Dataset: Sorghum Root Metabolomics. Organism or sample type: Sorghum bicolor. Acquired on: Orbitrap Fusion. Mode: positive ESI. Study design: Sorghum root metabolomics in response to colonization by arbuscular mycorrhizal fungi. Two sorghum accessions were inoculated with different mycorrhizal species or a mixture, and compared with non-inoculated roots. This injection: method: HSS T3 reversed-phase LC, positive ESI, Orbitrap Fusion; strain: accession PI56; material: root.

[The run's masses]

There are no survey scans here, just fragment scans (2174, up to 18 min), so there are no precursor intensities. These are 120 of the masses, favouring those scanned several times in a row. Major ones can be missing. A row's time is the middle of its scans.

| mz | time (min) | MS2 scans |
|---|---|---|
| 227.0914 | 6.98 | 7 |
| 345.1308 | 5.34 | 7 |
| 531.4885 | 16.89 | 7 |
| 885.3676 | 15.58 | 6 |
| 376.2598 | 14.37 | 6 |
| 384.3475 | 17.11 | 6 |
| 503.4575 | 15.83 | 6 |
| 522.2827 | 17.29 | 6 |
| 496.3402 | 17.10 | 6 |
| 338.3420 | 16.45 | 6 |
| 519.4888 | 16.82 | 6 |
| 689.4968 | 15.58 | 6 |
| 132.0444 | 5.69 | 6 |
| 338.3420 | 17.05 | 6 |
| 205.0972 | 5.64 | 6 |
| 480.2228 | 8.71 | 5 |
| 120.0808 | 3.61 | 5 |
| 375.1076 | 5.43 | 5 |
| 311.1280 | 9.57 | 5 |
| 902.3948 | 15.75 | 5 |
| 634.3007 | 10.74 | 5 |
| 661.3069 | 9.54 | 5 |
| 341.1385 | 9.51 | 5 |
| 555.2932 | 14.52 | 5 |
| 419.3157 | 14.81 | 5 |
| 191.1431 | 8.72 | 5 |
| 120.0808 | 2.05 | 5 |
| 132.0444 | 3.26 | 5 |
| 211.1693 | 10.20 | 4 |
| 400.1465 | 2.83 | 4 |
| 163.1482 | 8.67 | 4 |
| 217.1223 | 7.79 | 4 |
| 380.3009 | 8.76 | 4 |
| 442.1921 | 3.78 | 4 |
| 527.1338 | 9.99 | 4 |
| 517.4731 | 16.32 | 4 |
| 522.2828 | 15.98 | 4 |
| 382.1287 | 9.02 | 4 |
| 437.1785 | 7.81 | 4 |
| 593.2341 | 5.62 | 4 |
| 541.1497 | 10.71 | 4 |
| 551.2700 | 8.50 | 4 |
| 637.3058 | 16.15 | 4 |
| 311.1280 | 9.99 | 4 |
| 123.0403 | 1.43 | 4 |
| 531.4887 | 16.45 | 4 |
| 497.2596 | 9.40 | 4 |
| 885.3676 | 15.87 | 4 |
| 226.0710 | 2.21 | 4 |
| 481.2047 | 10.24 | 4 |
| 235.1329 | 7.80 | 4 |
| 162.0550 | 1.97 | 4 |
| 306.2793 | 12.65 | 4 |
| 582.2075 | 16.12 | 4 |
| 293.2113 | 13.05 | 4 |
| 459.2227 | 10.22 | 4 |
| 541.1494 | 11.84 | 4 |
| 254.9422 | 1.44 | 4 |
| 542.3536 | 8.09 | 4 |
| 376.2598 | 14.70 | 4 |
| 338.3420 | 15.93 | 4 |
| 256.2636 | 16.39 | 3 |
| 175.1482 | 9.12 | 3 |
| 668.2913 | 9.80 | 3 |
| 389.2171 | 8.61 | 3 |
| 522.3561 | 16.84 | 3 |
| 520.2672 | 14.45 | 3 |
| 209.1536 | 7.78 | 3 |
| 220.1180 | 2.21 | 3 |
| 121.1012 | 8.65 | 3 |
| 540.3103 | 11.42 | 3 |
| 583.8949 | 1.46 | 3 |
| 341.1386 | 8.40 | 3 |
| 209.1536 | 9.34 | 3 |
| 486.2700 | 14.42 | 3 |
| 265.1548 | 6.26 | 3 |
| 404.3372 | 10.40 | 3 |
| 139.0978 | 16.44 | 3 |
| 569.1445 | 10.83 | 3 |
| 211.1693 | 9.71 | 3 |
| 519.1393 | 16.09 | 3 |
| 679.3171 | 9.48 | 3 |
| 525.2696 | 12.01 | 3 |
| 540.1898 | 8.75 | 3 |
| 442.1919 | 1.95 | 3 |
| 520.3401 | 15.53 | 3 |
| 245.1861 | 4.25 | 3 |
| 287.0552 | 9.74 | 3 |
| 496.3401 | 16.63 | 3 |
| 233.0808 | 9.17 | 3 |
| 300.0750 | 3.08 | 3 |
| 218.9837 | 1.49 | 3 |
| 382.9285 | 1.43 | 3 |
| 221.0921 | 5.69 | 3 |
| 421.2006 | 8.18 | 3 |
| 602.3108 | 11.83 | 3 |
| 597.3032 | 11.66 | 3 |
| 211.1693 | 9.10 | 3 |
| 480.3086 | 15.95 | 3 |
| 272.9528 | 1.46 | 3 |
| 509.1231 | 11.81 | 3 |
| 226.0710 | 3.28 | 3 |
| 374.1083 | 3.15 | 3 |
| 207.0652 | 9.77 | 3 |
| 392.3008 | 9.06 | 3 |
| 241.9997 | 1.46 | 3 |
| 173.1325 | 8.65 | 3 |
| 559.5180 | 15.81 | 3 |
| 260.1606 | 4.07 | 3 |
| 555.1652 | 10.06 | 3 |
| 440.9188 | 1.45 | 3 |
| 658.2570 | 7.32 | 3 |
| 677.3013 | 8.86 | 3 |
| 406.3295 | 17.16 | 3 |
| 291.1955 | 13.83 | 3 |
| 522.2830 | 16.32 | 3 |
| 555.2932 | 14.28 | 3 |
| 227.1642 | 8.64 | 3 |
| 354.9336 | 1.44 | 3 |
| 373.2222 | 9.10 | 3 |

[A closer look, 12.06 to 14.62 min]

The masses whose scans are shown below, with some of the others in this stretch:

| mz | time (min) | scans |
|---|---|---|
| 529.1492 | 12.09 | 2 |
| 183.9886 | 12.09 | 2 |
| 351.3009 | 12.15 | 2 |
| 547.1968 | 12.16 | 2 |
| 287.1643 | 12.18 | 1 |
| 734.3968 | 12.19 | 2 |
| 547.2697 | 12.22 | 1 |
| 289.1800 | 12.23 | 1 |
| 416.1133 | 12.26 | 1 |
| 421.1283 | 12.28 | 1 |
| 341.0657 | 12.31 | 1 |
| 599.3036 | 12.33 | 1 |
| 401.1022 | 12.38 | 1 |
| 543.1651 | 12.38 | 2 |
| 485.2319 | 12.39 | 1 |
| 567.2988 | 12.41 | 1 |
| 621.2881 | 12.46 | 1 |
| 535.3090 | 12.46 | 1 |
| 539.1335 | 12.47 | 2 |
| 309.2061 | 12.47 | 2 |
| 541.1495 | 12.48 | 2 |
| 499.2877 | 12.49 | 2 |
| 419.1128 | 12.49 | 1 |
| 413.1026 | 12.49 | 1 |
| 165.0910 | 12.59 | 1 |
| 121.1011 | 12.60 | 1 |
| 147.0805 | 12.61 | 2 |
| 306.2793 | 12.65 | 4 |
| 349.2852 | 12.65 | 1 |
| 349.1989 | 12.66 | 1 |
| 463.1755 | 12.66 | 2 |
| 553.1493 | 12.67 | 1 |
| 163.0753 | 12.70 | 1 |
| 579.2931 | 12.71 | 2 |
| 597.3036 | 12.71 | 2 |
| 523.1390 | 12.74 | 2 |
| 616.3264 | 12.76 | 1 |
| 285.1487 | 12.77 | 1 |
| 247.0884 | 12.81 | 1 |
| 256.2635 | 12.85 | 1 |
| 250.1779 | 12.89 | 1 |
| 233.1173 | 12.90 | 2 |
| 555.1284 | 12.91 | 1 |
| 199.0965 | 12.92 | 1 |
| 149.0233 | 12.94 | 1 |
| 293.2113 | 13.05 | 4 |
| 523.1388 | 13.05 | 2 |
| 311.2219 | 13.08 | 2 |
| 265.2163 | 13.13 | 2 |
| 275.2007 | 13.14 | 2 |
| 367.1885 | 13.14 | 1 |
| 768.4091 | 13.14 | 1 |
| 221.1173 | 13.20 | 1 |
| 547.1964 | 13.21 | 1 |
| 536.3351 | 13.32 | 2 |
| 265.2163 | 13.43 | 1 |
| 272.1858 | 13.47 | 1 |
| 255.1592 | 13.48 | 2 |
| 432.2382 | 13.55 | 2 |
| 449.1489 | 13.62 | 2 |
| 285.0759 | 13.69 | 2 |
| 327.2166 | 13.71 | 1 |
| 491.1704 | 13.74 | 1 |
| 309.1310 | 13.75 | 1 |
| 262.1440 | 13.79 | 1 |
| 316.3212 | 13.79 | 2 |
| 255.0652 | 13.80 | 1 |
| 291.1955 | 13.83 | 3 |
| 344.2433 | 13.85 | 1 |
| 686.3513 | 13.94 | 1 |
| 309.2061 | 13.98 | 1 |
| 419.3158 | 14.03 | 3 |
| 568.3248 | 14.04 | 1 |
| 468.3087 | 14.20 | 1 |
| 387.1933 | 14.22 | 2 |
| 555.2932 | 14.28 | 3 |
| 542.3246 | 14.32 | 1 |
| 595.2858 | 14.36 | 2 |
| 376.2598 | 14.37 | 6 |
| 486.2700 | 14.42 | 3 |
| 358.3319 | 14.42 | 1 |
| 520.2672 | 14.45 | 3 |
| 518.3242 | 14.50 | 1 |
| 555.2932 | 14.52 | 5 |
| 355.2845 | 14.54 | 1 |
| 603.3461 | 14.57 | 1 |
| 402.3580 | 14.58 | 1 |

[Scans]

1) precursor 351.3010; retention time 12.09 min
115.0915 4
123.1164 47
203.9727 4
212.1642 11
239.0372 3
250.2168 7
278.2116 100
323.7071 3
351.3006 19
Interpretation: Ion C21H39N2O2+, likely [M+H]+ of C21H38N2O2; structure open.

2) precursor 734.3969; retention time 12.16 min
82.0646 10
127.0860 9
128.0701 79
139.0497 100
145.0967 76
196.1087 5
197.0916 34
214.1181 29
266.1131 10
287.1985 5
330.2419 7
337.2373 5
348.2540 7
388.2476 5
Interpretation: Fragments with one fitting formula: 145.0967 C6H13N2O2+, 139.0497 C6H7N2O2+, 128.0701 C6H10NO2+, 127.0860 C6H11N2O+, 82.0646 C5H8N+.

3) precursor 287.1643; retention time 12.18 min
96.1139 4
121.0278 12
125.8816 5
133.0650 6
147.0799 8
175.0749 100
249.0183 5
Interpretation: Ion C18H23O3+, likely [M+H]+ of C18H22O3; structure open. Estimated probability 0.74.
Fragment ions: 175.0749 = C11H11O2+; 147.0799 = C10H11O+; 133.0650 = C9H9O+; 121.0278 = C7H5O2+

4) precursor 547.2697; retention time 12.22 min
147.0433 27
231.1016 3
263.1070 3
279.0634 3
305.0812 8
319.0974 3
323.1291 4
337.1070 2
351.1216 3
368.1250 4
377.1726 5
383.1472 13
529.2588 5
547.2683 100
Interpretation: Not annotated.

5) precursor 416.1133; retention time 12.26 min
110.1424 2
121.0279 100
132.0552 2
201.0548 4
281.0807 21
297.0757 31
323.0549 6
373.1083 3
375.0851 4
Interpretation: Unassigned.

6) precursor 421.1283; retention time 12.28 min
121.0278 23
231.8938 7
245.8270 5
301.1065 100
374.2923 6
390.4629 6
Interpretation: Tentative formulas, best first: C24H21O7+, score 0.58. The first would be C24H20O7 as [M+H]+. Under C24H21O7+: fragments: 301.1065 C17H17O5+, 121.0278 C7H5O2+.

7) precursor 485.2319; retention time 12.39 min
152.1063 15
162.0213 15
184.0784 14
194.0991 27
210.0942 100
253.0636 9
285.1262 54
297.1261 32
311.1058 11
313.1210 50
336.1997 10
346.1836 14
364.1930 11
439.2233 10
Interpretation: Fragments with one fitting formula: 152.1063 C9H14NO+.

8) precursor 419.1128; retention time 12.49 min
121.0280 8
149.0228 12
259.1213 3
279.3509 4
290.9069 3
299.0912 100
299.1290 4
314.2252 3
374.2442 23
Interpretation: Tentative formulas, best first: C24H19O7+, score 0.66. The first would be C24H18O7 as [M+H]+. Under C24H19O7+: fragment formulas: 299.0912 C17H15O5+, 149.0228 C8H5O3+, 121.0280 C7H5O2+.

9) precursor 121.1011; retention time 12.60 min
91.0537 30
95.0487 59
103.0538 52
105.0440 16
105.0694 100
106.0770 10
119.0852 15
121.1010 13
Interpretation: Composition C9H13+; not identified further.

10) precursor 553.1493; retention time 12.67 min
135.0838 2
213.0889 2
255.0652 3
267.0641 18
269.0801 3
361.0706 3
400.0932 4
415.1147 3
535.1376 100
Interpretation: Best ion formula, uncertain: C32H25O9+. Estimated probability 0.73.
Fragment ions: 535.1376 = C32H23O8+; 267.0641 = C16H11O4+

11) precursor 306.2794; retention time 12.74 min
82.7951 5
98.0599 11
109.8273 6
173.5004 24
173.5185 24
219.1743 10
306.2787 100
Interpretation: Composition C20H36NO+; not identified further. A better scan would help confirm this.

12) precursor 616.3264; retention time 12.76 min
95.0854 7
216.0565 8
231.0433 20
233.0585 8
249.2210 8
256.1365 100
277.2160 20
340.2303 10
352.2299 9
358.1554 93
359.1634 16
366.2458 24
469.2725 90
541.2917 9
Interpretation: Fragments with one fitting formula: 95.0854 C7H11+.

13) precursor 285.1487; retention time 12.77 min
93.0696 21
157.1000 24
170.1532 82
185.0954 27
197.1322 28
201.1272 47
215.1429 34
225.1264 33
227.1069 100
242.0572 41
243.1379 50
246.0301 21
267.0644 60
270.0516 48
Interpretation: Best ion formula, uncertain: C18H21O3+.

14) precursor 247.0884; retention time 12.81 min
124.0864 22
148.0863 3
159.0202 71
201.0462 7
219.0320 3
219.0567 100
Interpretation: Tentatively ethyl diphenylphosphinate, CCOP(=O)(c1ccccc1)c1ccccc1 (C14H15O2P, [M+H]+). Estimated probability 0.54. Likely class: Benzene and substituted derivatives.
Fragment ions: 219.0567 = C12H12O2P+
Candidates for C14H15O2P [M+H]+, with the chance of each: 0.54 ethyl diphenylphosphinate, CCOP(=O)(c1ccccc1)c1ccccc1; 0.46 something else

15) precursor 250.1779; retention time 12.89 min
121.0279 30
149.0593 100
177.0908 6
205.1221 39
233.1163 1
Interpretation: Composition C13H25NNaO2+; not identified further. This ion alone may not settle the call. Some main peaks are unassigned, so the spectrum may be mixed.

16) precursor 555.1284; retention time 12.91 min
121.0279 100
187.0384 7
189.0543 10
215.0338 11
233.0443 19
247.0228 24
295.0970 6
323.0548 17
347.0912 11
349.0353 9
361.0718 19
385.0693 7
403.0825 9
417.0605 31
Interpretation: Ion C31H23O10+, likely [M+H]+ of C31H22O10; structure open. A better scan would help confirm this. Estimated probability 0.74.
Fragment ions: 385.0693 = C23H13O6+; 323.0548 = C18H11O6+; 247.0228 = C12H7O6+; 233.0443 = C12H9O5+; 215.0338 = C12H7O4+; 189.0543 = C11H9O3+; 187.0384 = C11H7O3+; 121.0279 = C7H5O2+
Candidates for C31H22O10 [M+H]+, with the chance of each: 0.26 COc1ccc(-c2cc(=O)c3c(O)cc(O)cc3o2)cc1-c1c(O)cc2c(c1O)C(=O)CC(c1ccc(O)cc1)O2; 0.04 COc1ccc(-c2cc(=O)c3c(O)cc(O)cc3o2)cc1-c1c(O)cc(O)c2c1OC(c1ccc(O)cc1)CC2=O; 0.70 something else

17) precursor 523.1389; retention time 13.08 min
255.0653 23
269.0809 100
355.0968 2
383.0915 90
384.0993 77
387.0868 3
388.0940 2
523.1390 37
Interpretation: Best ion formula, uncertain: C31H23O8+.

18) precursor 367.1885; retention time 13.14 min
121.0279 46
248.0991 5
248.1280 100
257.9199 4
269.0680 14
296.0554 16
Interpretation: Best ion formula, uncertain: C18H32KO5+. This ion alone may not settle the call. Some main peaks are unassigned, so the spectrum may be mixed.

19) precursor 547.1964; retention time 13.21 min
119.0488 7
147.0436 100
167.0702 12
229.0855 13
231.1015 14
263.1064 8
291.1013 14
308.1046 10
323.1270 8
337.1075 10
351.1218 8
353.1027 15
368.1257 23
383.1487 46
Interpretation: Ion C31H31O9+, likely [M+H]+ of C31H30O9; structure open. Estimated probability 0.72.
Fragment ions: 351.1218 = C21H19O5+; 323.1270 = C20H19O4+; 291.1013 = C19H15O3+; 263.1064 = C18H15O2+; 231.1015 = C14H15O3+; 229.0855 = C14H13O3+; 167.0702 = C9H11O3+; 147.0436 = C9H7O2+; 119.0488 = C8H7O+

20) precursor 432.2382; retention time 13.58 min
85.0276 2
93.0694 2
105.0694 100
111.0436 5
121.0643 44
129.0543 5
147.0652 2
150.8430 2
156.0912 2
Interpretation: Best ion formula, uncertain: C24H34NO6+. Estimated probability 0.85.
Fragment ions: 129.0543 = C6H9O3+; 121.0643 = C8H9O+; 111.0436 = C6H7O2+; 105.0694 = C8H9+

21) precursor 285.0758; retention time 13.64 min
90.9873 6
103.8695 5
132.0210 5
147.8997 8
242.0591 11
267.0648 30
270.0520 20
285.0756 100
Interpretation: Ion C16H13O5+, likely [M+H]+ of C16H12O5; structure open. A better scan would help confirm this. Estimated probability 0.82.
Fragment ions: 285.0756 = C16H13O5+ precursor; 270.0520 = C15H10O5+•; 267.0648 = C16H11O4+
Candidates for C16H13O5 [M]+, with the chance of each: 0.12 2-(3-hydroxy-4-methoxyphenyl)chromenylium-5,7-diol, COc1ccc(-c2ccc3c(O)cc(O)cc3[o+]2)cc1O; 0.88 something else

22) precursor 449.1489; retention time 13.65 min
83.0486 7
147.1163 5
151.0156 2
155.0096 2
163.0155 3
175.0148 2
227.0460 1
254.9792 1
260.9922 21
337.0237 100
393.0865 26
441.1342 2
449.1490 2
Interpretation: Ion C19H31O8P2+, likely [M+H]+ of C19H30O8P2; structure open.

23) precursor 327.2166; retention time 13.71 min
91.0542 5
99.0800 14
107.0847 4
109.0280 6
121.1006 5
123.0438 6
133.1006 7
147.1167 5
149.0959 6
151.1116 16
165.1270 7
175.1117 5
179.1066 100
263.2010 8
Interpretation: Ion C18H31O5+, likely [M+H]+ of C18H30O5; structure open. Estimated probability 0.73.
Fragment ions: 179.1066 = C11H15O2+; 175.1117 = C12H15O+; 165.1270 = C11H17O+; 151.1116 = C10H15O+; 149.0959 = C10H13O+; 147.1167 = C11H15+; 133.1006 = C10H13+; 123.0438 = C7H7O2+; 121.1006 = C9H13+; 109.0280 = C6H5O2+; 99.0800 = C6H11O+; 91.0542 = C7H7+

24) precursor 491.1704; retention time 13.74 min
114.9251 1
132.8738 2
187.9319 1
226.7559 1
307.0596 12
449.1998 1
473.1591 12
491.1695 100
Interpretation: Tentative formulas, best first: C28H27O8+, score 0.93. Under C28H27O8+: assigned product ions: 473.1591 C28H25O7+, 307.0596 C18H11O5+.

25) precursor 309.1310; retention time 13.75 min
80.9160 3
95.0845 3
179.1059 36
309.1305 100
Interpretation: Tentatively C=C(C)C(=O)OCCOCCOCCOC(=O)C(=C)C (C14H22O6, [M+Na]+). This ion alone may not settle the call. Estimated probability 0.63.
Fragment ions: 309.1305 = C14H22NaO6+ precursor; 179.1059 = C11H15O2+; 95.0845 = C7H11+

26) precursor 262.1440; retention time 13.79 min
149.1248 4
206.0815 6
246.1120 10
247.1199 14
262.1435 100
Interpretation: Ion C15H20NO3+, likely [M+H]+ of C15H19NO3; structure open. Estimated probability 0.80.
Fragment ions: 262.1435 = C15H20NO3+ precursor; 247.1199 = C14H17NO3+•; 246.1120 = C14H16NO3+

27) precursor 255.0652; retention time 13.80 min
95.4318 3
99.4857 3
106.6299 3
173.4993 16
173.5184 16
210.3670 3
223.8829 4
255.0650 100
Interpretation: Best ion formula, uncertain: C15H11O4+. Possibly formed in the source.

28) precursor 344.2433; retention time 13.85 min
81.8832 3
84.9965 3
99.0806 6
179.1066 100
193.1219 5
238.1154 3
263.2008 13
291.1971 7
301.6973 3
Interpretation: Ion C18H34NO5+, likely [M+NH4]+ of C18H30O5; structure open. Estimated probability 0.89.
Fragment ions: 179.1066 = C11H15O2+; 99.0806 = C6H11O+

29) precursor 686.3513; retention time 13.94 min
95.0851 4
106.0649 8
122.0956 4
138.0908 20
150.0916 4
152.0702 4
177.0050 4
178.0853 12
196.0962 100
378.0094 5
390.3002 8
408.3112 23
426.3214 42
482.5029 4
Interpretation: Fragments with one fitting formula: 138.0908 C8H12NO+, 106.0649 C7H8N+.

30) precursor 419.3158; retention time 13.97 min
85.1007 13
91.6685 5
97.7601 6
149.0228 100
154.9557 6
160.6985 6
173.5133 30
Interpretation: Ion C26H43O4+, likely [M+H]+ of C26H42O4; structure open. Estimated probability 0.79. Likely class: Benzene and substituted derivatives.
Fragment ions: 149.0228 = C8H5O3+; 85.1007 = C6H13+

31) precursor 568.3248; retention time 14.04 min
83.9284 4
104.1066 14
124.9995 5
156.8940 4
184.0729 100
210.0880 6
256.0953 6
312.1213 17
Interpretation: A weak lead: PC 18:1;O2, C26H50NO10P, [M+H]+. Estimated probability 0.82.
Fragment ions: 312.1213 = C18H18NO4+; 256.0953 = C15H14NO3+; 210.0880 = C7H17NO4P+; 184.0729 = C5H15NO4P+; 124.9995 = C2H6O4P+; 104.1066 = C5H14NO+

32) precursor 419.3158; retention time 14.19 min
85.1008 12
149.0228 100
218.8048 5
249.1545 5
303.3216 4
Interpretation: Ion C26H43O4+, likely [M+H]+ of C26H42O4; structure open. Estimated probability 0.77. Likely class: Benzene and substituted derivatives.
Fragment ions: 149.0228 = C8H5O3+; 85.1008 = C6H13+

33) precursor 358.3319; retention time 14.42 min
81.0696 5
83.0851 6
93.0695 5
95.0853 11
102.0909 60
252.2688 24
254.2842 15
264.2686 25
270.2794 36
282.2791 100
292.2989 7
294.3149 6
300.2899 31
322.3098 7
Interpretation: Ion C21H44NO3+, likely [M+H]+ of C21H43NO3; structure open.

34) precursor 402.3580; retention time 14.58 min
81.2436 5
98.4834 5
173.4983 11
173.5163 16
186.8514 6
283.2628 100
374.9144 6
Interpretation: Composition C23H48NO4+; not identified further. Estimated probability 0.97.
Fragment ions: 283.2628 = C18H35O2+

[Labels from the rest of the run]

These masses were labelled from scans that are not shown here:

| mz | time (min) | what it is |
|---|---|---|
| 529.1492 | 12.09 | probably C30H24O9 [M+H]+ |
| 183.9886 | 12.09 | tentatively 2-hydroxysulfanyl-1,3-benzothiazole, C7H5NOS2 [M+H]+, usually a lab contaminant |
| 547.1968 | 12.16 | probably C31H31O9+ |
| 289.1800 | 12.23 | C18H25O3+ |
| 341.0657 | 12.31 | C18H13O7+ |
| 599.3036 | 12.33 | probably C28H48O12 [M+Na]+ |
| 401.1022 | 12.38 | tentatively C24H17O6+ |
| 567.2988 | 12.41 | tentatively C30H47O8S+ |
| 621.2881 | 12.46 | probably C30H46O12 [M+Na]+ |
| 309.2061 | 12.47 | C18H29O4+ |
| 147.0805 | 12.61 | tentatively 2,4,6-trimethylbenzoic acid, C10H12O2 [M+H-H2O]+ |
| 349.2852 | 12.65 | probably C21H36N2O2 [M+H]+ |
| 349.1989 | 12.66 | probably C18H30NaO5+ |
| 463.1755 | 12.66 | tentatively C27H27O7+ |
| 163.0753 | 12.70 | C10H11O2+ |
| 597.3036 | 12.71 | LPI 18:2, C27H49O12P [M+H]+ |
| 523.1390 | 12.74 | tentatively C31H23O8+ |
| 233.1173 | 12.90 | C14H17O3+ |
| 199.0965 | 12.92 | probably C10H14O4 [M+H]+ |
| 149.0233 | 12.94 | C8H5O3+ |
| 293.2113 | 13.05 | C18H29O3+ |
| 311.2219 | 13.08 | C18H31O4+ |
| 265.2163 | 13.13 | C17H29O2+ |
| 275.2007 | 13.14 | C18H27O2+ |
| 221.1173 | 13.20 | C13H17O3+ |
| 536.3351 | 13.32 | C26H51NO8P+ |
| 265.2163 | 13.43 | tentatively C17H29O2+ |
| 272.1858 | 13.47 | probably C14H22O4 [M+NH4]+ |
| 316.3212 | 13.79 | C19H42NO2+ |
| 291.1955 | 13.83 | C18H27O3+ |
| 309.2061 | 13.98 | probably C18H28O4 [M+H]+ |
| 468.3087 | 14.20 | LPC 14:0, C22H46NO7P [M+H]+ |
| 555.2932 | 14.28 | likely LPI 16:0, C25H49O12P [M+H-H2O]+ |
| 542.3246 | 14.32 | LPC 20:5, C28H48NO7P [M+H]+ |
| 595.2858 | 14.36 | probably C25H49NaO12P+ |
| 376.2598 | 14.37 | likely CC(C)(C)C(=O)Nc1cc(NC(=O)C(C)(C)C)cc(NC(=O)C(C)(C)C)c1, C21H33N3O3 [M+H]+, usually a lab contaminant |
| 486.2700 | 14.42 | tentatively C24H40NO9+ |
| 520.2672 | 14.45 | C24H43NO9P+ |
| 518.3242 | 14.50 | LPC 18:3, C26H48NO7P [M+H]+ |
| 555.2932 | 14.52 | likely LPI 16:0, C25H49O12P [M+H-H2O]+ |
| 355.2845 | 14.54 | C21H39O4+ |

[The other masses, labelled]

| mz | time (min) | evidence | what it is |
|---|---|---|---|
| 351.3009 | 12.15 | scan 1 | probably C21H38N2O2 [M+H]+ |
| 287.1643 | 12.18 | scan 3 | probably C18H22O3 [M+H]+ |
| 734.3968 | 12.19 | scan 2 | unlabelled |
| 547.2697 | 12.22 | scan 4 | unlabelled |
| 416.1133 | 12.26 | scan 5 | unlabelled |
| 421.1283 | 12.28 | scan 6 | unlabelled |
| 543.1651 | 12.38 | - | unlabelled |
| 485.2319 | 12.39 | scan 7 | unlabelled |
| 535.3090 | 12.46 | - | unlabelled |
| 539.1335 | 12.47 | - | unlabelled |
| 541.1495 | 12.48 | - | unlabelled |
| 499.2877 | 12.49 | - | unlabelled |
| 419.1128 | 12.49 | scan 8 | unlabelled |
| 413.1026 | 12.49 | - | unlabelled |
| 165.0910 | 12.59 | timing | probably [M+H]+ of the molecule that gives 147.0805 (tentatively 2,4,6-trimethylbenzoic acid) |
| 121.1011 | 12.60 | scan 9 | probably C9H13+ |
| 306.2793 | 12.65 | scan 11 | probably C20H36NO+ |
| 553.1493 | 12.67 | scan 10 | tentatively C32H25O9+ |
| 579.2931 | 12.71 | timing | probably [M+H-H2O]+ of the molecule that gives 597.3036 (LPI 18:2) |
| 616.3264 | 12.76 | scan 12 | unlabelled |
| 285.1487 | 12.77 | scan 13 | tentatively C18H21O3+ |
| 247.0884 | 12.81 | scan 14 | tentatively ethyl diphenylphosphinate, C14H15O2P [M+H]+, usually a lab contaminant |
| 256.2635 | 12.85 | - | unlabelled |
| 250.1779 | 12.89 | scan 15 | probably C13H25NNaO2+ (the spectrum may be mixed) |
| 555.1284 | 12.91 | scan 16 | probably C31H22O10 [M+H]+ |
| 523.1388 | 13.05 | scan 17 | tentatively C31H23O8+ |
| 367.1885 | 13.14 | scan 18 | tentatively C18H32KO5+ (the spectrum may be mixed) |
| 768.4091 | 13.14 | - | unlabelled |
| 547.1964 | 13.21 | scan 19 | probably C31H30O9 [M+H]+ |
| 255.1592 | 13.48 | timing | probably [M+H]+ of the molecule that gives 272.1858 (C14H22O4) |
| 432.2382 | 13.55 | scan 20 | tentatively C24H34NO6+ |
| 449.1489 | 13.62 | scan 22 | probably C19H30O8P2 [M+H]+ |
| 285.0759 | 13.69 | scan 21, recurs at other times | probably C16H12O5 [M+H]+ (perhaps background, or a peak's tail) |
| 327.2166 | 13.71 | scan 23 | probably C18H30O5 [M+H]+ |
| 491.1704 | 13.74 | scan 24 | unlabelled |
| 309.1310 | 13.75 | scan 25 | tentatively C=C(C)C(=O)OCCOCCOCCOC(=O)C(=C)C, C14H22O6 [M+Na]+, usually a lab contaminant |
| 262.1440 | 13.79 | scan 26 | probably C15H19NO3 [M+H]+ |
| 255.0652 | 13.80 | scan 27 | tentatively C15H11O4+ |
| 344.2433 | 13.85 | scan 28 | probably C18H30O5 [M+NH4]+ |
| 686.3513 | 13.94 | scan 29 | unlabelled |
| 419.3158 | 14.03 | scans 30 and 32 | probably C26H42O4 [M+H]+ |
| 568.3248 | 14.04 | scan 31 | tentatively PC 18:1;O2, C26H50NO10P [M+H]+ |
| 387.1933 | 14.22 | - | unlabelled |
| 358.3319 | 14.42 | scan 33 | probably C21H43NO3 [M+H]+ |
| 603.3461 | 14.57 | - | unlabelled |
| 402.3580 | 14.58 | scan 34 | C23H48NO4+ |

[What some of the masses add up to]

- At 12.61 min, 2 masses probably come from one molecule, tentatively 2,4,6-trimethylbenzoic acid (C10H12O2): 147.0805 [M+H-H2O]+ and 165.0910 [M+H]+.
- At 12.71 min, 2 masses probably come from one molecule, LPI 18:2 (C27H49O12P): 597.3036 [M+H]+ and 579.2931 [M+H-H2O]+.
- At 13.47 min, 2 masses probably come from one molecule, C14H22O4: 272.1858 [M+NH4]+ and 255.1592 [M+H]+.